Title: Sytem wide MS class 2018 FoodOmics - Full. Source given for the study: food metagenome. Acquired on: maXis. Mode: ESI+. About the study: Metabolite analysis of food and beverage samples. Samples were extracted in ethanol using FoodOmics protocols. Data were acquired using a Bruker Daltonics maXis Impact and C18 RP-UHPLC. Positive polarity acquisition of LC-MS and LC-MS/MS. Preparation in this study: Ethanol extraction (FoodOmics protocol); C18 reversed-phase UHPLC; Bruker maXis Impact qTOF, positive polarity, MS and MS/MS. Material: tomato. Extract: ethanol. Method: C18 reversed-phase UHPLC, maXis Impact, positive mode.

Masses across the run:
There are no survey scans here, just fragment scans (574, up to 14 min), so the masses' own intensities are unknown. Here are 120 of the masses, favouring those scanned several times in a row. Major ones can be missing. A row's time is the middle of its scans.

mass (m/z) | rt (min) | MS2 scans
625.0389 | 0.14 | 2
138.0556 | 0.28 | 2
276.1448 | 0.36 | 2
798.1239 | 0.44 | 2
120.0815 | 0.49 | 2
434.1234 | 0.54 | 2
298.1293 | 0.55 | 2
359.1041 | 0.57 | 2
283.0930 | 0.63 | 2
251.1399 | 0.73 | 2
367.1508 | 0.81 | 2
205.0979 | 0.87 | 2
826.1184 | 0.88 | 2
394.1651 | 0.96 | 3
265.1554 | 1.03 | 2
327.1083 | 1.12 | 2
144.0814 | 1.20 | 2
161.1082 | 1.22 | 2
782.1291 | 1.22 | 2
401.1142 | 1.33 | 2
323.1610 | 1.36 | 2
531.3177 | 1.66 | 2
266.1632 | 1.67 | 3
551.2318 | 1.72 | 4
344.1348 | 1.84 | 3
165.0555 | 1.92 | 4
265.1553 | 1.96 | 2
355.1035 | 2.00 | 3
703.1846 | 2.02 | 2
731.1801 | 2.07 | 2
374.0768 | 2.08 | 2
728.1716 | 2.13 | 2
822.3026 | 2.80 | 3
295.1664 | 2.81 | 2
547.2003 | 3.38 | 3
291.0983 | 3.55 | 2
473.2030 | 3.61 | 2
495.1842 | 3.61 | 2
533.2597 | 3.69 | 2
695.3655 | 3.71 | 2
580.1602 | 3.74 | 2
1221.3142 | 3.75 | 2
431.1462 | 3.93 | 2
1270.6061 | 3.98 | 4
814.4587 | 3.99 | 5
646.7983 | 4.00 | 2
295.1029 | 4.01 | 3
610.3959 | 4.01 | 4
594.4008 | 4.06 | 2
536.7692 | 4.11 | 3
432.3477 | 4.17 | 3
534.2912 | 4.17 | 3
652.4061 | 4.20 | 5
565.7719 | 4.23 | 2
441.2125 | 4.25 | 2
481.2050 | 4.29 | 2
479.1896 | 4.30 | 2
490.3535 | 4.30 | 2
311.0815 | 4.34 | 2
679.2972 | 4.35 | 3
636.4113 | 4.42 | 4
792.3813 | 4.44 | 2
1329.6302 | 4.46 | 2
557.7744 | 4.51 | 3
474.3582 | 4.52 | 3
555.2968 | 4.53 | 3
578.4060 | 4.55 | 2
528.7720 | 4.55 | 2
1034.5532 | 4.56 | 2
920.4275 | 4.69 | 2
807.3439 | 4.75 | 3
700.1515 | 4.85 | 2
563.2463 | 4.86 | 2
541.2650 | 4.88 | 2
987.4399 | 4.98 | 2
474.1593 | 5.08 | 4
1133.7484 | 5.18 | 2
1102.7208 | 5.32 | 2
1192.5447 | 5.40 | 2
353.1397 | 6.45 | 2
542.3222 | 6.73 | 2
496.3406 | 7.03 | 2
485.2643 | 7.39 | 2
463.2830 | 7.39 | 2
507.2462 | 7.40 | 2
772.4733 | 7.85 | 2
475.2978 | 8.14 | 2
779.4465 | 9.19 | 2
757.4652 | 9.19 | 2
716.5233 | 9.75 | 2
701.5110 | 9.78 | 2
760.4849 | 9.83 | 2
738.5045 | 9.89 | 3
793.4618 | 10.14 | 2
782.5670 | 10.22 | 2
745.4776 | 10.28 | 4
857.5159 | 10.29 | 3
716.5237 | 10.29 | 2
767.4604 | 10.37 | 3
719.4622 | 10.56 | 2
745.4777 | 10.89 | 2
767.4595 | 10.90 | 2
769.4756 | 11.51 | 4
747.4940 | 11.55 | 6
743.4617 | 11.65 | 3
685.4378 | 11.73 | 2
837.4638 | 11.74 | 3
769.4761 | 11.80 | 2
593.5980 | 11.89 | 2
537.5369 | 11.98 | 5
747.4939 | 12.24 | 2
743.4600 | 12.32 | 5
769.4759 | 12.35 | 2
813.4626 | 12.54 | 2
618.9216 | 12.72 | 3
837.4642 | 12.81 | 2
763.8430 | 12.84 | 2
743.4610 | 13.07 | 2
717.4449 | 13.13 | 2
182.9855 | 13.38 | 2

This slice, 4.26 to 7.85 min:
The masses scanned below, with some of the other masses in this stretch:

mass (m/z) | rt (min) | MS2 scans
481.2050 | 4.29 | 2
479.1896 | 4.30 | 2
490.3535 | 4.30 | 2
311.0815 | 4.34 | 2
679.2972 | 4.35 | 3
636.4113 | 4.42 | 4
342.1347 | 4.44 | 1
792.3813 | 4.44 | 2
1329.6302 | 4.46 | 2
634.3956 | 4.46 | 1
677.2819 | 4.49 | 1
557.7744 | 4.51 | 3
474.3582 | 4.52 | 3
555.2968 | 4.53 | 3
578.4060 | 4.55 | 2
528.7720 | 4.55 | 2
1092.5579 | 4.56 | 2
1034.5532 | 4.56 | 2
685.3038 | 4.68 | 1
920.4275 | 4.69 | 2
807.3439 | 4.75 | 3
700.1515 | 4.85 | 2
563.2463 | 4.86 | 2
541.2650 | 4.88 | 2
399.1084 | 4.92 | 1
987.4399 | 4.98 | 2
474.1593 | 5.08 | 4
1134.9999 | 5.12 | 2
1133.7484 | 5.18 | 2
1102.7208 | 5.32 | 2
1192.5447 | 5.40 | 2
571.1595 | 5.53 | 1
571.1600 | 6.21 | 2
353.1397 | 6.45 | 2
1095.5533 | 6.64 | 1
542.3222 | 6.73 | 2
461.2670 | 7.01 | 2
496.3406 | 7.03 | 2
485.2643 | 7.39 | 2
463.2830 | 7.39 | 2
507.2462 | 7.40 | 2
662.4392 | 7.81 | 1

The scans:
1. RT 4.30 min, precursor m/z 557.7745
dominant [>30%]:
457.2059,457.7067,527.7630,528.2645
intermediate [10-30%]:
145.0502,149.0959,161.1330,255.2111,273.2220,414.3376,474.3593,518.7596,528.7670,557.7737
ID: Losses from the precursor: CH2O to 527.7630. By mass alone: 161.1330 C12H17+.

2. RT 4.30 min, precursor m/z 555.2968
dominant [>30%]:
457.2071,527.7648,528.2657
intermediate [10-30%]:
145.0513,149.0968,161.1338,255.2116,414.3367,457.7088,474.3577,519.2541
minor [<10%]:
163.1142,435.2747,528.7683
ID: By mass alone: 161.1338 C12H17+, 149.0968 C10H13O+.

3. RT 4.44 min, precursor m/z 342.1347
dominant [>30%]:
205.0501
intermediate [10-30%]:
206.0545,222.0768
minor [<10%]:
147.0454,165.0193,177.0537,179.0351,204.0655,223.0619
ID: [M+H]+ of C19H19NO5, probably O=C1CC(c2ccc(O)cc2)Oc2cc(O)c(C3CCCN3)c(O)c21. Class: Flavonoids.
Ranked candidates for C19H19NO5 [M+H]+:
- O=C1CC(c2ccc(O)cc2)Oc2cc(O)c(C3CCCN3)c(O)c21 76%
- none of these 24%
Peak assignments:
- m/z 223.0619 C11H11O5+
- m/z 222.0768 C11H12NO4+
- m/z 205.0501 C11H9O4+
- m/z 204.0655 C11H10NO3+
- m/z 179.0351 C9H7O4+
- m/z 165.0193 C8H5O4+
- m/z 147.0454 C9H7O2+

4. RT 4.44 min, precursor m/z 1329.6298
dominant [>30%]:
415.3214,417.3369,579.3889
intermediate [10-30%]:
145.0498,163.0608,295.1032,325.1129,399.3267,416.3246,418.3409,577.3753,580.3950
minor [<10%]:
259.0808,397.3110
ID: Best ion formula, uncertain: C61H101O31+.
Peak assignments:
- m/z 417.3369 C27H45O3+
- m/z 415.3214 C27H43O3+
- m/z 399.3267 C27H43O2+
- m/z 397.3110 C27H41O2+
- m/z 325.1129 C12H21O10+
- m/z 295.1032 C11H19O9+
- m/z 163.0608 C6H11O5+
- m/z 145.0498 C6H9O4+

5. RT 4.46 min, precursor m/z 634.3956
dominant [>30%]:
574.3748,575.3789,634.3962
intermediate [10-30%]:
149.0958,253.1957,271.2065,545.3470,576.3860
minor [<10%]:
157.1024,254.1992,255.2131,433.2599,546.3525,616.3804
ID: Likely formula C35H55NO9 ([M+H]+, ion C35H56NO9+). Class: Steroids and steroid derivatives.
Ranked candidates for C35H55NO9 [M+H]+:
- CC(=O)OC1CC(C)CNC12OC1CC3C4CC=C5CC(OC6OC(CO)C(O)C(O)C6O)CCC5(C)C4CCC3(C)C1C2C (in silico) 19%
- none of these 81%
Peak assignments:
- m/z 634.3962 C35H56NO9+ (precursor)
- m/z 574.3748 C33H52NO7+
- m/z 545.3470 C32H49O7+
- m/z 433.2599 C25H37O6+
- m/z 271.2065 C19H27O+
- m/z 255.2131 C19H27+
- m/z 253.1957 C19H25+
- m/z 157.1024 C12H13+
- m/z 149.0958 C10H13O+

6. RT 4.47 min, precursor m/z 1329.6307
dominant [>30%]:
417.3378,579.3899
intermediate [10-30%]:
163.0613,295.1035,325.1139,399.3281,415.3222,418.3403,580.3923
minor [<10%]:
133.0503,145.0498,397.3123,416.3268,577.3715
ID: Best ion formula, uncertain: C61H101O31+.
Peak assignments:
- m/z 417.3378 C27H45O3+
- m/z 415.3222 C27H43O3+
- m/z 399.3281 C27H43O2+
- m/z 397.3123 C27H41O2+
- m/z 325.1139 C12H21O10+
- m/z 295.1035 C11H19O9+
- m/z 163.0613 C6H11O5+
- m/z 145.0498 C6H9O4+
- m/z 133.0503 C5H9O4+

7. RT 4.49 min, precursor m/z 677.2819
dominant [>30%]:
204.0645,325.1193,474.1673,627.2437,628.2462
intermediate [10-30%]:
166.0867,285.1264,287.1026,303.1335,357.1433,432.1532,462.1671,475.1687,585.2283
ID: Likely formula C35H40N4O10 ([M+H]+, ion C35H41N4O10+). Class: Tetrapyrroles and derivatives.
Ranked candidates for C35H40N4O10 [M+H]+:
- Ep-PxB-3, COC(=O)C1C(=O)c2c([nH]c(Cc3[nH]c(C=O)c(C)c3CCO)c2C)C1c1[nH]c(C=C2NC(=O)C(C(O)CO)=C2C)c(C)c1CCC(=O)O (in silico) 11%
- none of these 89%
Peak assignments:
- m/z 585.2283 C33H33N2O8+
- m/z 474.1673 C26H24N3O6+
- m/z 462.1671 C25H24N3O6+
- m/z 432.1532 C21H24N2O8+•
- m/z 325.1193 C18H17N2O4+
- m/z 303.1335 C13H21NO7+•
- m/z 287.1026 C15H15N2O4+
- m/z 285.1264 C19H15N3+•
- m/z 166.0867 C9H12NO2+

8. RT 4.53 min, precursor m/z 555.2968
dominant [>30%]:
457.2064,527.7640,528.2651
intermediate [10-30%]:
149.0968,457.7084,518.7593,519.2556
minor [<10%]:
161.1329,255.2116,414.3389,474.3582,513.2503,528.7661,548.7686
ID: By mass alone: 161.1329 C12H17+, 149.0968 C10H13O+.

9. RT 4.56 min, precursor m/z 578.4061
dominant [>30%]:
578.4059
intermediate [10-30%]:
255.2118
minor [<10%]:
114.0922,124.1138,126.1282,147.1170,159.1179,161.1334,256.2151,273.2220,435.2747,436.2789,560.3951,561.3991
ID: Likely CC1CCC2(NC1)OC1CC3C4CCC5CC(OC6OC(CO)C(O)C(O)C6O)CCC5(C)C4CCC3(C)C1C2C or a close isomer (C33H55NO7, [M+H]+). Class: Steroids and steroid derivatives.
Peak assignments:
- m/z 578.4059 C33H56NO7+ (precursor)
- m/z 560.3951 C33H54NO6+
- m/z 435.2747 C25H39O6+
- m/z 273.2220 C19H29O+
- m/z 255.2118 C19H27+
- m/z 161.1334 C12H17+
- m/z 159.1179 C12H15+
- m/z 147.1170 C11H15+
- m/z 126.1282 C8H16N+
- m/z 114.0922 C6H12NO+

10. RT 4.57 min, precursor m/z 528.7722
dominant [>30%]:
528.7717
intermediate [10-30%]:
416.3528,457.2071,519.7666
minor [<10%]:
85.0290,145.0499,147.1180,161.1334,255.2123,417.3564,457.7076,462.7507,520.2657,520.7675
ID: By mass alone: 161.1334 C12H17+, 147.1180 C11H15+, 85.0290 C4H5O2+.

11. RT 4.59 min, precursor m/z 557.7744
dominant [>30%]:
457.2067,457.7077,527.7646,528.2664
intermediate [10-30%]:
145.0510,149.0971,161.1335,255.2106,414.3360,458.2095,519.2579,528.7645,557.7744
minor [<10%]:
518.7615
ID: Losses from the precursor: CH2O to 527.7646. By mass alone: 161.1335 C12H17+, 149.0971 C10H13O+.

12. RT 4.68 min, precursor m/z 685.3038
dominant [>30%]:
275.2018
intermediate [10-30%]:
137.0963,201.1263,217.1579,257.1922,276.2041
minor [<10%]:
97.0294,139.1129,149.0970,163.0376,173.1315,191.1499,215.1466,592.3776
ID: By mass alone: 149.0970 C10H13O+, 139.1129 C9H15O+, 97.0294 C5H5O2+.

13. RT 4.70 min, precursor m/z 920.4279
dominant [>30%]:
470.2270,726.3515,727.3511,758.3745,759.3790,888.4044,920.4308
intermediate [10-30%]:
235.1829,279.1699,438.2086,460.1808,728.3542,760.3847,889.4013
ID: Losses from the precursor: CH4O to 888.4044, C6H10O5 to 758.3745.

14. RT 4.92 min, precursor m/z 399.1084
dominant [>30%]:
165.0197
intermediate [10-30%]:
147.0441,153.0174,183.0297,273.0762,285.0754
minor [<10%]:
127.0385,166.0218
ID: Not annotated.

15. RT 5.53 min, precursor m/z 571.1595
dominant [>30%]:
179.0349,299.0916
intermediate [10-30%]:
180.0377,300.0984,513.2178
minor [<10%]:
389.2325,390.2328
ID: Likely formula C32H26O10 ([M+H]+, ion C32H27O10+).
Peak assignments:
- m/z 299.0916 C17H15O5+
- m/z 179.0349 C9H7O4+

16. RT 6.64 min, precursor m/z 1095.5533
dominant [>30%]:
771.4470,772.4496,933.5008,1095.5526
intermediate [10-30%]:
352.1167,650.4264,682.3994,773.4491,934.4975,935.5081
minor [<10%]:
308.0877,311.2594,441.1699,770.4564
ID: Losses from the precursor: C6H10O5 to 933.5008, C12H20O10 to 771.4470.

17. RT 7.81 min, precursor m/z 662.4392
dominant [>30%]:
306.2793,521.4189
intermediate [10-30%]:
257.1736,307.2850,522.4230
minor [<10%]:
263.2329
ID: Losses from the precursor: C2H8NO4P to 521.4189. Candidate ion formulas, none certain: C36H60N3O8+, score 0.21.

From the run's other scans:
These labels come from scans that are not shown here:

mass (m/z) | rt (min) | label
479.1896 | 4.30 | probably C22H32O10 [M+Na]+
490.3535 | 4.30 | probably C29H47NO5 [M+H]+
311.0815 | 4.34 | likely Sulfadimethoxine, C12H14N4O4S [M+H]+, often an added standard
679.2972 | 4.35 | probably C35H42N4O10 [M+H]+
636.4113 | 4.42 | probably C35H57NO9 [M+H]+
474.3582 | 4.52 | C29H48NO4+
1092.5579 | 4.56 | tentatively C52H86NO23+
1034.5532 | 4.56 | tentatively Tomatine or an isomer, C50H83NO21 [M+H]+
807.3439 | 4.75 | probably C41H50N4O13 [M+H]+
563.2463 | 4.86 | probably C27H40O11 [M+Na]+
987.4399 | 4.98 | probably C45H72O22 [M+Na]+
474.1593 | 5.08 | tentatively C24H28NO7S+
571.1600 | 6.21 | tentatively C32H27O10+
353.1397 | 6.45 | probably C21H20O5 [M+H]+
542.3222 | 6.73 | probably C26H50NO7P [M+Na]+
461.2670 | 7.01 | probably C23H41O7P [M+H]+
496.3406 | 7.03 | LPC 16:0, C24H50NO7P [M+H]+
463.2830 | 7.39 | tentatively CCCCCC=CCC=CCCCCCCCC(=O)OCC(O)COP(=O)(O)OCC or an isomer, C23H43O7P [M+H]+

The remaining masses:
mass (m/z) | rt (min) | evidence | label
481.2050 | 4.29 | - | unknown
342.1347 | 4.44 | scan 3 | likely O=C1CC(c2ccc(O)cc2)Oc2cc(O)c(C3CCCN3)c(O)c21, C19H19NO5 [M+H]+
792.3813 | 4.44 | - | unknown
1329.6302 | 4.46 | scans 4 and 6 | tentatively C61H101O31+
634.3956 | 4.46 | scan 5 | probably C35H55NO9 [M+H]+
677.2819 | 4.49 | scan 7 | probably C35H40N4O10 [M+H]+
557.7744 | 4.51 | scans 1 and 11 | unknown
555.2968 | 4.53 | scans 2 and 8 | unknown
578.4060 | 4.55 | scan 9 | likely CC1CCC2(NC1)OC1CC3C4CCC5CC(OC6OC(CO)C(O)C(O)C6O)CCC5(C)C4CCC3(C)C1C2C or an isomer, C33H55NO7 [M+H]+
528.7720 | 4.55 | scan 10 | unknown
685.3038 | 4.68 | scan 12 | unknown
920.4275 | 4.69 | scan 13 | unknown
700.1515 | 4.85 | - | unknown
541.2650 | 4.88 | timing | probably [M+H]+ of the molecule that gives 563.2463 (C27H40O11)
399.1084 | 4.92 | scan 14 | unknown
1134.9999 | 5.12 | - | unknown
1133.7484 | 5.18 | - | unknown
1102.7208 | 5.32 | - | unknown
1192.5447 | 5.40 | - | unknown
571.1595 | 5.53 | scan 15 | probably C32H26O10 [M+H]+
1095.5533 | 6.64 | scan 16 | unknown
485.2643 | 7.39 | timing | probably [M+Na]+ of the molecule that gives 463.2830 (tentatively CCCCCC=CCC=CCCCCCCCC(=O)OCC(O)COP(=O)(O)OCC or an isomer)
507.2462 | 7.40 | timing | probably [M+2Na-H]+ of the molecule that gives 463.2830 (tentatively CCCCCC=CCC=CCCCCCCCC(=O)OCC(O)COP(=O)(O)OCC or an isomer)
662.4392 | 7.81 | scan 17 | unknown

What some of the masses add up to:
- At 4.86 min, 2 masses probably come from one molecule, C27H40O11: 563.2463 [M+Na]+ and 541.2650 [M+H]+.
- At 7.39 min, 3 masses probably come from one molecule, tentatively CCCCCC=CCC=CCCCCCCCC(=O)OCC(O)COP(=O)(O)OCC or an isomer (C23H43O7P): 463.2830 [M+H]+, 485.2643 [M+Na]+ and 507.2462 [M+2Na-H]+.